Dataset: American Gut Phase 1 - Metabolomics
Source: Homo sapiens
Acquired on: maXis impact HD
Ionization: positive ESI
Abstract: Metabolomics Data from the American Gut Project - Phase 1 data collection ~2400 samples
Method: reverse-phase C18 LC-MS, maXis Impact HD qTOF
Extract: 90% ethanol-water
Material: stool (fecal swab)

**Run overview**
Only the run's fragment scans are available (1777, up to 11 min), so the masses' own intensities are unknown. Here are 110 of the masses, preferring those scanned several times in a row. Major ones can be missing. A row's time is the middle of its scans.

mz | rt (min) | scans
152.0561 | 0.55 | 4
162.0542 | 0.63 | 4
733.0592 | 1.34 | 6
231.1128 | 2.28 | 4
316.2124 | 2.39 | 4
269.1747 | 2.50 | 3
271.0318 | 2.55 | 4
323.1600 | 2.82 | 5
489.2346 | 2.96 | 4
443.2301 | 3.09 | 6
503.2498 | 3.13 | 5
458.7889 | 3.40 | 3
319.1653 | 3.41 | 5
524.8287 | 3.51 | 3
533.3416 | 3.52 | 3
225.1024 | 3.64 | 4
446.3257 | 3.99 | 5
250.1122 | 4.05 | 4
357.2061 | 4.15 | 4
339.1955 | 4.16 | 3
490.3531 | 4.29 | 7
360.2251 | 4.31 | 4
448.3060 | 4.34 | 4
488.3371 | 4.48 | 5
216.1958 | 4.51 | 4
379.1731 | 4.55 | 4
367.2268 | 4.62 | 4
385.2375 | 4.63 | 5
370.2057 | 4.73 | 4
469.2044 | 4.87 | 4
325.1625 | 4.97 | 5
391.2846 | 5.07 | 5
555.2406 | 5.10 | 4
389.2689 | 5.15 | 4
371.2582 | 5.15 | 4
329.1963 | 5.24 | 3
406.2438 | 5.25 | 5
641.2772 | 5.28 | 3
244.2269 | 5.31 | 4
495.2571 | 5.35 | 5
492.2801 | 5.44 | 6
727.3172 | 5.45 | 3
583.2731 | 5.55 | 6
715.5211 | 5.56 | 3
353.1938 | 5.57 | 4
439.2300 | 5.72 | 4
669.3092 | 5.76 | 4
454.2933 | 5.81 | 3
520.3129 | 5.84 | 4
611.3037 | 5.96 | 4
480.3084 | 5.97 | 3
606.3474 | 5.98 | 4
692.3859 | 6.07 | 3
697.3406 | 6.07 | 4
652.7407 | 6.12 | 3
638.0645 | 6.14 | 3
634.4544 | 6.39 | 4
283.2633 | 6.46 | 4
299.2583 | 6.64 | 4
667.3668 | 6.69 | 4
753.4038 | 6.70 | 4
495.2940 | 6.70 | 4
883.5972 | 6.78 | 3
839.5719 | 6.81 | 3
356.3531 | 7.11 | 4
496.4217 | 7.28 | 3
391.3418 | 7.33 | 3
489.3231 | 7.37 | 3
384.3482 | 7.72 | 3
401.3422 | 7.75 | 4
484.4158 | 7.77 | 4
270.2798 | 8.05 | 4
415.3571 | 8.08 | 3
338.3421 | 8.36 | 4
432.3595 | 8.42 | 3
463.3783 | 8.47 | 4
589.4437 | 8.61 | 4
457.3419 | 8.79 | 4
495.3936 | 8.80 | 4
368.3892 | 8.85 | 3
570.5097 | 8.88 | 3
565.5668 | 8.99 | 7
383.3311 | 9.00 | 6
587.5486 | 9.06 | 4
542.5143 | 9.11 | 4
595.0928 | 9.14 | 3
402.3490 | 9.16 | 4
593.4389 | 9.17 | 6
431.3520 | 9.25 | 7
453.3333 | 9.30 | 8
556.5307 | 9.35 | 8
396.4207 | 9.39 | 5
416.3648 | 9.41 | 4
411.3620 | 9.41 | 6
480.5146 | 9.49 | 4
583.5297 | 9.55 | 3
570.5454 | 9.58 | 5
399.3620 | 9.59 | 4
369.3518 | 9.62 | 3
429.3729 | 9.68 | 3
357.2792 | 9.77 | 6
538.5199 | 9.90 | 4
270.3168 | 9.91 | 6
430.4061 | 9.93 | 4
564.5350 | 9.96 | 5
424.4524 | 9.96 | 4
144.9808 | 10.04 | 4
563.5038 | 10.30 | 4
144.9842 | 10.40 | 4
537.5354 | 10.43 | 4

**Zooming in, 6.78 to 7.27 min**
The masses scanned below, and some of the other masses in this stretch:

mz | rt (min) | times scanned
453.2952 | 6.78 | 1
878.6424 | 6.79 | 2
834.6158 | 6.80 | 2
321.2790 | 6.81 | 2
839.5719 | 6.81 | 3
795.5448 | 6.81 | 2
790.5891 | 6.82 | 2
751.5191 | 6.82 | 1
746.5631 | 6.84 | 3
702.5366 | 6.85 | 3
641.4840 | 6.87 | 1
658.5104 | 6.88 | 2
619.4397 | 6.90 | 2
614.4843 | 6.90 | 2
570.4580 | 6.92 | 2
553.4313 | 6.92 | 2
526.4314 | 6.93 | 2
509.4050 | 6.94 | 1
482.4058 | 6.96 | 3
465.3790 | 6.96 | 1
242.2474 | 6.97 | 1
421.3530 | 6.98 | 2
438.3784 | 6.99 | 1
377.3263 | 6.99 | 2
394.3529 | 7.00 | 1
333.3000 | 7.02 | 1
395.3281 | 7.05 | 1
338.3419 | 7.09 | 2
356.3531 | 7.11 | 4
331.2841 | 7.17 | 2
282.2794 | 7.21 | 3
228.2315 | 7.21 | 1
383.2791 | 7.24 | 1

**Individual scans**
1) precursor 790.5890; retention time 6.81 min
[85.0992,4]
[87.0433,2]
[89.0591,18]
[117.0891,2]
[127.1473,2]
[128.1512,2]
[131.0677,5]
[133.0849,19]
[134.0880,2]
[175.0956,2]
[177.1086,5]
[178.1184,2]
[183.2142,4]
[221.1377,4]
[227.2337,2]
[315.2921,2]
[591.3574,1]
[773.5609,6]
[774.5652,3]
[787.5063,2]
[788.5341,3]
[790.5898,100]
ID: Ion formula probably C39H84NO14+. This scan alone may not settle the call.
Peaks: 790.5898 C39H84NO14+ precursor | 773.5609 C39H81O14+ (loss of NH3) | 591.3574 C26H55O14+ | 315.2921 C22H37N+• | 221.1377 C10H21O5+ | 175.0956 C8H15O4+ | 133.0849 C6H13O3+ | 127.1473 C9H19+ | 89.0591 C4H9O2+ | 87.0433 C4H7O2+
Chance of each structure for C39H80O14 [M+NH4]+: CCCCCCCCCCCCCOCCOCCOCCOCCOCCOCCOCCOCCOCCOCCOCCOCCOCCO, p=13% | not listed, p=87%

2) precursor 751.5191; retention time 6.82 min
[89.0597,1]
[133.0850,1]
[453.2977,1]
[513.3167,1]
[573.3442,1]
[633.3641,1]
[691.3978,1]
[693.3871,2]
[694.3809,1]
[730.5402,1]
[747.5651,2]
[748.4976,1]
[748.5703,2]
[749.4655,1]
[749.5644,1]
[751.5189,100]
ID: The ion is C37H76NaO13+. This ion alone may not settle the call.

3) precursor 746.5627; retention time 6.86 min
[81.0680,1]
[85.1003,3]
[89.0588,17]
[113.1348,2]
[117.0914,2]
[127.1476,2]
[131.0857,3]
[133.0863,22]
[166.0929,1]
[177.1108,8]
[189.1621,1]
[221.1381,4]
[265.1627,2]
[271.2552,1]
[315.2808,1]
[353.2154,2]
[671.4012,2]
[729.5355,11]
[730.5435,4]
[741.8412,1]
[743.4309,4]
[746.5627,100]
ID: C37H80NO13+; most likely C37H76O13 as [M+NH4]+. No structure assigned.
Peaks: 746.5627 C37H80NO13+ precursor | 729.5355 C37H77O13+ (loss of NH3) | 353.2154 C16H33O8+ | 265.1627 C12H25O6+ | 221.1381 C10H21O5+ | 177.1108 C8H17O4+ | 133.0863 C6H13O3+ | 131.0857 C10H11+ | 127.1476 C9H19+ | 117.0914 C6H13O2+ | 89.0588 C4H9O2+ | 85.1003 C6H13+
Chance of each structure for C37H76O13 [M+NH4]+: CCCCCCCCCCCCCOCCOCCOCCOCCOCCOCCOCCOCCOCCOCCOCCOCCO, p=20% | CC(C)CCCCCCCCCCOCCOCCOCCOCCOCCOCCOCCOCCOCCOCCOCCOCCO, p=4% | not listed, p=76%

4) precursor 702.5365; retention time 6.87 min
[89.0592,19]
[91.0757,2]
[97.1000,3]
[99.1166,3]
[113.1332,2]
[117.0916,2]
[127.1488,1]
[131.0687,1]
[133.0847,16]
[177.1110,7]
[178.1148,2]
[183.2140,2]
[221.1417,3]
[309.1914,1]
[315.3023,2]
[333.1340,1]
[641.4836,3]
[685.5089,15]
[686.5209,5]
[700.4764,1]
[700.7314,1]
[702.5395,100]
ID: [M+NH4]+ of C35H72O12; a weak lead is CCCCCCCCCCCCCOCCOCCOCCOCCOCCOCCOCCOCCOCCOCCOCCO or something close to it. Likely class: Organooxygen compounds.
Peaks: 702.5395 C35H76NO12+ precursor | 685.5089 C35H73O12+ (loss of NH3) | 641.4836 C33H69O11+ (loss of C2H7NO) | 315.3023 C23H39+ | 309.1914 C14H29O7+ | 221.1417 C13H19NO2+• | 177.1110 C8H17O4+ | 133.0847 C6H13O3+ | 127.1488 C9H19+ | 117.0916 C6H13O2+ | 113.1332 C8H17+ | 99.1166 C7H15+ | 97.1000 C7H13+ | 91.0757 C4H11O2+ | 89.0592 C4H9O2+
Chance of each structure for C35H72O12 [M+NH4]+: CCCCCCCCCCCCCOCCOCCOCCOCCOCCOCCOCCOCCOCCOCCOCCO, p=41% | CC(C)CCCCCCCCCCOCCOCCOCCOCCOCCOCCOCCOCCOCCOCCOCCO, p=7% | not listed, p=52%

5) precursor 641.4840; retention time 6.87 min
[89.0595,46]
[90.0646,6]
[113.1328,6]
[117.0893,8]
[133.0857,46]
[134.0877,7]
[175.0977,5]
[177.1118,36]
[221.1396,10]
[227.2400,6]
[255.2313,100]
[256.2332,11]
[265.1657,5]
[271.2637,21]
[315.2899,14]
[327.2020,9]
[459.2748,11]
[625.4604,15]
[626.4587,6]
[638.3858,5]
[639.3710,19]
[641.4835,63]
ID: C33H69O11+; most likely C33H68O11 as [M+H]+. No structure assigned. Likely class: Organooxygen compounds.
Peaks: 641.4835 C33H69O11+ precursor | 327.2020 C14H31O8+ | 315.2899 C19H39O3+ | 271.2637 C17H35O2+ | 255.2313 C16H31O2+ | 177.1118 C8H17O4+ | 133.0857 C6H13O3+ | 113.1328 C8H17+ | 89.0595 C4H9O2+
Chance of each structure for C33H68O11 [M+H]+: C13-Alcohol-10-ethoxylate, CCCCCCCCCCCCCOCCOCCOCCOCCOCCOCCOCCOCCOCCOCCO, p=46% | not listed, p=54%

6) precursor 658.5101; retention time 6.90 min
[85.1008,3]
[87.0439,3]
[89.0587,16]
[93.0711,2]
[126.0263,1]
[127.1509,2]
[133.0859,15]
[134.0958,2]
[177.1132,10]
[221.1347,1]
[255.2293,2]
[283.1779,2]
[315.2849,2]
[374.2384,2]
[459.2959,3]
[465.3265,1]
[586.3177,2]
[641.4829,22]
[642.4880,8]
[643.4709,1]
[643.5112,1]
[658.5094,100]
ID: Comes out with scan 5, and the two masses fit one molecule, C33H68O11, as [M+H]+ there and [M+NH4]+ here. [M+NH4]+ of C33H68O11; a weak lead is C13-Alcohol-10-ethoxylate, CCCCCCCCCCCCCOCCOCCOCCOCCOCCOCCOCCOCCOCCOCCO or something close to it. This scan alone may not settle the call.
Peaks: 658.5094 C33H72NO11+ precursor | 641.4829 C33H69O11+ (loss of NH3) | 133.0859 C6H13O3+ | 89.0587 C4H9O2+ | 87.0439 C4H7O2+ | 85.1008 C6H13+
Chance of each structure for C33H68O11 [M+NH4]+: C13-Alcohol-10-ethoxylate, CCCCCCCCCCCCCOCCOCCOCCOCCOCCOCCOCCOCCOCCOCCO, p=31% | not listed, p=69%

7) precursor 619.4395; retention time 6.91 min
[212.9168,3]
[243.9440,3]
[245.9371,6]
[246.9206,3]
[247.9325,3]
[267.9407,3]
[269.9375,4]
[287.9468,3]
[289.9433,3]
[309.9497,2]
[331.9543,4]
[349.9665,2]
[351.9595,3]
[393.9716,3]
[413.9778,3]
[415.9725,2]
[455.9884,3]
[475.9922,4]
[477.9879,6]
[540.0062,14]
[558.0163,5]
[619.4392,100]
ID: Ion formula probably C31H64NaO10+. This ion alone may not settle the call.

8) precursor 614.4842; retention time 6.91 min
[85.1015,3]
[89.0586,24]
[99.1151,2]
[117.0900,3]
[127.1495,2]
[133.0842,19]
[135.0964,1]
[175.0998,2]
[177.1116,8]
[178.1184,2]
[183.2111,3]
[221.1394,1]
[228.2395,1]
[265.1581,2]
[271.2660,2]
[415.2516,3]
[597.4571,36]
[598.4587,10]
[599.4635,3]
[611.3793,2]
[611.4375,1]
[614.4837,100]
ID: [M+NH4]+ of C31H64O10; a weak lead is CCCCCCCCCCCCCOCCOCCOCCOCCOCCOCCOCCOCCOCCO or something close to it.
Peaks: 614.4837 C31H68NO10+ precursor | 597.4571 C31H65O10+ (loss of NH3) | 415.2516 C18H39O10+ | 265.1581 C19H21O+ | 183.2111 C13H27+ | 177.1116 C8H17O4+ | 117.0900 C6H13O2+ | 89.0586 C4H9O2+ | 85.1015 C6H13+
Chance of each structure for C31H64O10 [M+NH4]+: CCCCCCCCCCCCCOCCOCCOCCOCCOCCOCCOCCOCCOCCO, p=37% | CC(C)CCCCCCCCCCOCCOCCOCCOCCOCCOCCOCCOCCOCCO, p=6% | CCCCCCCCCCC(C)COCCOCCOCCOCCOCCOCCOCCOCCOCCO, p=4% | not listed, p=53%

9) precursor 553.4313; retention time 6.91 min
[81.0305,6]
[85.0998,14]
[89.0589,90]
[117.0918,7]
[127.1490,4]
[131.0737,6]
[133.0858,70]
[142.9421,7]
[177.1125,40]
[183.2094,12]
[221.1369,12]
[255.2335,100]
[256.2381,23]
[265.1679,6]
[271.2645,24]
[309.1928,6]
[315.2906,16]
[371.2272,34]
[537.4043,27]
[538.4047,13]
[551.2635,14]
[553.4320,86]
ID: C29H61O9+; most likely C29H60O9 as [M+H]+. No structure assigned. Likely class: Organooxygen compounds.
Peaks: 553.4320 C29H61O9+ precursor | 371.2272 C16H35O9+ | 315.2906 C19H39O3+ | 221.1369 C10H21O5+ | 183.2094 C13H27+ | 177.1125 C8H17O4+ | 133.0858 C6H13O3+ | 89.0589 C4H9O2+
Chance of each structure for C29H60O9 [M+H]+: CCCCCCCCCCCCCOCCOCCOCCOCCOCCOCCOCCOCCO, p=42% | not listed, p=58%

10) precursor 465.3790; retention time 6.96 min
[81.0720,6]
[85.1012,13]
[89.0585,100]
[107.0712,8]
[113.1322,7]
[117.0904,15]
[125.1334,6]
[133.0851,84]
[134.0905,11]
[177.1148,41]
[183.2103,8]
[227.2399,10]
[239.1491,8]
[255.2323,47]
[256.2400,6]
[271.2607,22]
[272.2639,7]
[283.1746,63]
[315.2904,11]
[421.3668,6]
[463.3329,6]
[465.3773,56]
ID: C25H53O7+; most likely C25H52O7 as [M+H]+. No structure assigned. Likely class: Organooxygen compounds.
Peaks: 465.3773 C25H53O7+ precursor | 315.2904 C19H39O3+ | 283.1746 C12H27O7+ | 255.2323 C16H31O2+ | 239.1491 C10H23O6+ | 183.2103 C13H27+ | 117.0904 C6H13O2+ | 113.1322 C8H17+ | 85.1012 C6H13+
Chance of each structure for C25H52O7 [M+H]+: CCCCCCCCCCCCCOCCOCCOCCOCCOCCOCCO, p=26% | CC(C)CCCCCCCCCCOCCOCCOCCOCCOCCOCCO, p=4% | not listed, p=70%

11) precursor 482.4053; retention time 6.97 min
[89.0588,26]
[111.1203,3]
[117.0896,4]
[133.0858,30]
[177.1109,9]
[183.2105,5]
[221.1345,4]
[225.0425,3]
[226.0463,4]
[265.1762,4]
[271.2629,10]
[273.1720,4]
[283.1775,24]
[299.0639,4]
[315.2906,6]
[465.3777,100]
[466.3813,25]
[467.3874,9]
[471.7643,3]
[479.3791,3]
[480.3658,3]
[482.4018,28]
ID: Appears at about the same time as scan 10, and together they fit one molecule, C25H52O7, as [M+H]+ there and [M+NH4]+ here. So this ion is probably C25H56NO7+.
Peaks: 482.4018 C25H56NO7+ precursor | 465.3777 C25H53O7+ (loss of NH3) | 183.2105 C13H27+
Chance of each structure for C25H52O7 [M+NH4]+: CCCCCCCCCCCCCOCCOCCOCCOCCOCCOCCO, p=33% | CC(C)CCCCCCCCCCOCCOCCOCCOCCOCCOCCO, p=15% | not listed, p=52%

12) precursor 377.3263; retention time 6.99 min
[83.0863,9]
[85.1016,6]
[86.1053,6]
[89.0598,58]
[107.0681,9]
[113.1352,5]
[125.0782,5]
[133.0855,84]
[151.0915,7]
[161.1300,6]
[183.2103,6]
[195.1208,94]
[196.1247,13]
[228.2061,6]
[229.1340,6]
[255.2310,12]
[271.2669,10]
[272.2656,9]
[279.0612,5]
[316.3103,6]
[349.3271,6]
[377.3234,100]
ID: The ion is C21H45O5+. Likely class: Organooxygen compounds. This scan alone may not settle the call.
Peaks: 377.3234 C21H45O5+ precursor | 183.2103 C13H27+ | 85.1016 C6H13+ | 83.0863 C6H11+

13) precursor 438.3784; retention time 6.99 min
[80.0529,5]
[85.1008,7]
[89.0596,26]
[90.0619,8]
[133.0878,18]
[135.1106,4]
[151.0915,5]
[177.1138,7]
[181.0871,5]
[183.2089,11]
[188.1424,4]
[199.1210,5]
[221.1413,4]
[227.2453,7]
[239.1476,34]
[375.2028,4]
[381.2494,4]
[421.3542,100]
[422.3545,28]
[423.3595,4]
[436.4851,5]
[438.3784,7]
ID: Ion formula probably C23H52NO6+. This ion alone may not settle the call.

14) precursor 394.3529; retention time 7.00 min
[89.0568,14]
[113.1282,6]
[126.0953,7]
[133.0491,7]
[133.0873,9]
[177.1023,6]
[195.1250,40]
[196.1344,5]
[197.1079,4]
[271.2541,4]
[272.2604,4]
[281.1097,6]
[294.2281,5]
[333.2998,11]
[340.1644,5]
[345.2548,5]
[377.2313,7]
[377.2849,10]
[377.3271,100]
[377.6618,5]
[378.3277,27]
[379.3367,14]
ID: Ion formula probably C21H48NO5+. This scan alone may not settle the call.
Peaks: 377.3271 C21H45O5+ (loss of NH3) | 333.2998 C19H41O4+ (loss of C2H7NO) | 294.2281 C14H32NO5+ | 133.0491 C5H9O4+

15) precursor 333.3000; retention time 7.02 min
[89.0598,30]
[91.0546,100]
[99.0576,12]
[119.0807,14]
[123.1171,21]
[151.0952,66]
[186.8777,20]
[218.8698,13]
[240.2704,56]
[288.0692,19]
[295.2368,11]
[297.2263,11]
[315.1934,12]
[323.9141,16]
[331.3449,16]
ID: [M+H]+ of C19H40O4; probably 2-[2-(2-tridecoxyethoxy)ethoxy]ethanol, CCCCCCCCCCCCCOCCOCCOCCO or a near isomer.
Peaks: 151.0952 C6H15O4+ | 123.1171 C9H15+ | 91.0546 C7H7+

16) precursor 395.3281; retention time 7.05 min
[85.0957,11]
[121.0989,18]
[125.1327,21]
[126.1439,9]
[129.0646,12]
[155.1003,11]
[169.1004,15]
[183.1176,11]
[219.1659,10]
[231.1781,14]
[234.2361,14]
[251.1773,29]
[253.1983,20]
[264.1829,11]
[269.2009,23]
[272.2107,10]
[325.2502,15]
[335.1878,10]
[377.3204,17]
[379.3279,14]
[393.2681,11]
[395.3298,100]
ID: Ion formula probably C28H43O+. This scan alone may not settle the call.

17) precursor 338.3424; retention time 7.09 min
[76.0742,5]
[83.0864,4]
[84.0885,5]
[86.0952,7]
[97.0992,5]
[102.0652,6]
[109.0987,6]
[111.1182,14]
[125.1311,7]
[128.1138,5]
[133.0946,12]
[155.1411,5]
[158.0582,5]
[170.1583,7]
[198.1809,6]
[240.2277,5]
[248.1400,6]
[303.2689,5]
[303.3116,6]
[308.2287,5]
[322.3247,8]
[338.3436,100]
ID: Fragments with one fitting formula: 102.0652 C3H8N3O+.

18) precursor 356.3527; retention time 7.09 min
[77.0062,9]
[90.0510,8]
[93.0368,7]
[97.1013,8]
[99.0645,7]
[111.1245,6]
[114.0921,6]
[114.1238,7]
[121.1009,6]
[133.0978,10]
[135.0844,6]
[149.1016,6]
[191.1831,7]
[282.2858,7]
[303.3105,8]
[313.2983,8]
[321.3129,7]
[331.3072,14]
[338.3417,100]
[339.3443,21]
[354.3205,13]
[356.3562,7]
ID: C22H46NO2+; most likely C22H45NO2 as [M+H]+. No structure assigned.
Peaks: 338.3417 C22H44NO+ (loss of H2O) | 321.3129 C22H41O+ (loss of H2O + NH3) | 121.1009 C9H13+ | 114.0921 C6H12NO+ | 97.1013 C7H13+

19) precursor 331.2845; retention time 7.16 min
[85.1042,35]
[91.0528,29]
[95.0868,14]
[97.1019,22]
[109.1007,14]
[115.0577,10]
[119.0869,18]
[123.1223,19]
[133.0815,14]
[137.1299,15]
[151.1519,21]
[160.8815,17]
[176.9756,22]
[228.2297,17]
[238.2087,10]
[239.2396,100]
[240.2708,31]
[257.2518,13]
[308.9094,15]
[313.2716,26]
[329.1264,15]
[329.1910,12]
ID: C19H39O4+; most likely C19H38O4 as [M+H]+. No structure assigned. Some main peaks are unassigned, so the spectrum may be mixed.

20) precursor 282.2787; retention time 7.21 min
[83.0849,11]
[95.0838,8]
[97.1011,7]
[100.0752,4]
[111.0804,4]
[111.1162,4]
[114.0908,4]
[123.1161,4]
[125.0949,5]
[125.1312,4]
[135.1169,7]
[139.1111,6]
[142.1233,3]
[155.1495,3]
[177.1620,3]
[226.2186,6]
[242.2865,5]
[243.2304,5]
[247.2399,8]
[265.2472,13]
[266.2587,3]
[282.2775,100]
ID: The ion is C18H36NO+.

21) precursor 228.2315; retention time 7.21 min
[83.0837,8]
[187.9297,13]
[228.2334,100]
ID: The ion is C14H30NO+. This scan alone may not settle the call.

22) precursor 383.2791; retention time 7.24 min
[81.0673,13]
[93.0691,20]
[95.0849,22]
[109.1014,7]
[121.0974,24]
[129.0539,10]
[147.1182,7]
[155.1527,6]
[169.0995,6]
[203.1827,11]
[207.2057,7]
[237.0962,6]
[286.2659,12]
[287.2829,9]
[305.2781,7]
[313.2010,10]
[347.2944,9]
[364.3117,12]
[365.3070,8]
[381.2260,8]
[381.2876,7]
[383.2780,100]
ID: Ion formula probably C22H39O5+.

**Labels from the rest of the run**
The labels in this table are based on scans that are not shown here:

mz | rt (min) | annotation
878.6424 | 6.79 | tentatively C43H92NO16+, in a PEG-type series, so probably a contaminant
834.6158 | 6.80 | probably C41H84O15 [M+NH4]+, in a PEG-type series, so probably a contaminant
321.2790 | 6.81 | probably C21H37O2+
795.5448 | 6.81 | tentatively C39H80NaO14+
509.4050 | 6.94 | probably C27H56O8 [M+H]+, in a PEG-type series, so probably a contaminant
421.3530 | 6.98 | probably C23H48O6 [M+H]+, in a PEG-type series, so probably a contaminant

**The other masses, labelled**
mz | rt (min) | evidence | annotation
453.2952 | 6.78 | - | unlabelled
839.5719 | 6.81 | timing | probably [M+Na]+ of the molecule that gives 834.6158 (C41H84O15), in a PEG-type series, so probably a contaminant
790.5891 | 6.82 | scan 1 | tentatively C39H84NO14+, in a PEG-type series, so probably a contaminant
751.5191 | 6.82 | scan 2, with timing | probably [M+Na]+ of the molecule that gives 746.5631 (C37H76O13), in a PEG-type series, so probably a contaminant
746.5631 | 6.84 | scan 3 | probably C37H76O13 [M+NH4]+, in a PEG-type series, so probably a contaminant
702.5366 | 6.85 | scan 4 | tentatively CCCCCCCCCCCCCOCCOCCOCCOCCOCCOCCOCCOCCOCCOCCOCCO or an isomer, C35H72O12 [M+NH4]+, usually a lab contaminant
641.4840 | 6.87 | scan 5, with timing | probably [M+H]+ of the molecule that gives 658.5104 (tentatively C13-Alcohol-10-ethoxylate or an isomer), usually a lab contaminant
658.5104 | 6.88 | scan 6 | tentatively C13-Alcohol-10-ethoxylate or an isomer, C33H68O11 [M+NH4]+, usually a lab contaminant
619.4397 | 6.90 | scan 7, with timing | probably [M+Na]+ of the molecule that gives 614.4843 (tentatively CCCCCCCCCCCCCOCCOCCOCCOCCOCCOCCOCCOCCOCCO or an isomer), usually a lab contaminant
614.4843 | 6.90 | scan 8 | tentatively CCCCCCCCCCCCCOCCOCCOCCOCCOCCOCCOCCOCCOCCO or an isomer, C31H64O10 [M+NH4]+, usually a lab contaminant
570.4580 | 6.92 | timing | probably [M+NH4]+ of the molecule that gives 553.4313 (C29H60O9), in a PEG-type series, so probably a contaminant
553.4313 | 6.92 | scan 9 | probably C29H60O9 [M+H]+, in a PEG-type series, so probably a contaminant
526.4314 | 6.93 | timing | probably [M+NH4]+ of the molecule that gives 509.4050 (C27H56O8), in a PEG-type series, so probably a contaminant
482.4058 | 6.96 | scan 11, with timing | probably [M+NH4]+ of the molecule that gives 465.3790 (C25H52O7), in a PEG-type series, so probably a contaminant
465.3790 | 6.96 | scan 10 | probably C25H52O7 [M+H]+, in a PEG-type series, so probably a contaminant
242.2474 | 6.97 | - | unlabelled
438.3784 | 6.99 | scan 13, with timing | probably [M+NH4]+ of the molecule that gives 421.3530 (C23H48O6), in a PEG-type series, so probably a contaminant
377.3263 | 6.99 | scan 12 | probably C21H45O5+, in a PEG-type series, so probably a contaminant
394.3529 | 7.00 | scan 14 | tentatively C21H48NO5+, in a PEG-type series, so probably a contaminant
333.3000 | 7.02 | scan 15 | likely 2-[2-(2-tridecoxyethoxy)ethoxy]ethanol or an isomer, C19H40O4 [M+H]+, usually a lab contaminant
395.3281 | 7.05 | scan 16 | tentatively C28H43O+
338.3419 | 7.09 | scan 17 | unlabelled
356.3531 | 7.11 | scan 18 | probably C22H45NO2 [M+H]+
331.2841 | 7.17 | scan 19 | probably C19H38O4 [M+H]+ (the spectrum may be mixed)
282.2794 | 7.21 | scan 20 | probably C18H36NO+
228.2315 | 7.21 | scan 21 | probably C14H30NO+
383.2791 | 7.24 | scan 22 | tentatively C22H39O5+

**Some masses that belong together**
- At 6.80 min, 2 masses probably come from one molecule, C41H84O15, in a PEG-type series, so probably a contaminant: 834.6158 [M+NH4]+ and 839.5719 [M+Na]+.
- At 6.84 min, 2 masses probably come from one molecule, C37H76O13, in a PEG-type series, so probably a contaminant: 746.5631 [M+NH4]+ and 751.5191 [M+Na]+.
- At 6.88 min, 2 masses probably come from one molecule, tentatively C13-Alcohol-10-ethoxylate or an isomer (C33H68O11), usually a lab contaminant: 658.5104 [M+NH4]+ and 641.4840 [M+H]+.
- At 6.90 min, 2 masses probably come from one molecule, tentatively CCCCCCCCCCCCCOCCOCCOCCOCCOCCOCCOCCOCCOCCO or an isomer (C31H64O10), usually a lab contaminant: 614.4843 [M+NH4]+ and 619.4397 [M+Na]+.
- At 6.92 min, 2 masses probably come from one molecule, C29H60O9, in a PEG-type series, so probably a contaminant: 553.4313 [M+H]+ and 570.4580 [M+NH4]+.
- At 6.94 min, 2 masses probably come from one molecule, C27H56O8, in a PEG-type series, so probably a contaminant: 509.4050 [M+H]+ and 526.4314 [M+NH4]+.
- At 6.96 min, 2 masses probably come from one molecule, C25H52O7, in a PEG-type series, so probably a contaminant: 465.3790 [M+H]+ and 482.4058 [M+NH4]+.
- At 6.98 min, 2 masses probably come from one molecule, C23H48O6, in a PEG-type series, so probably a contaminant: 421.3530 [M+H]+ and 438.3784 [M+NH4]+.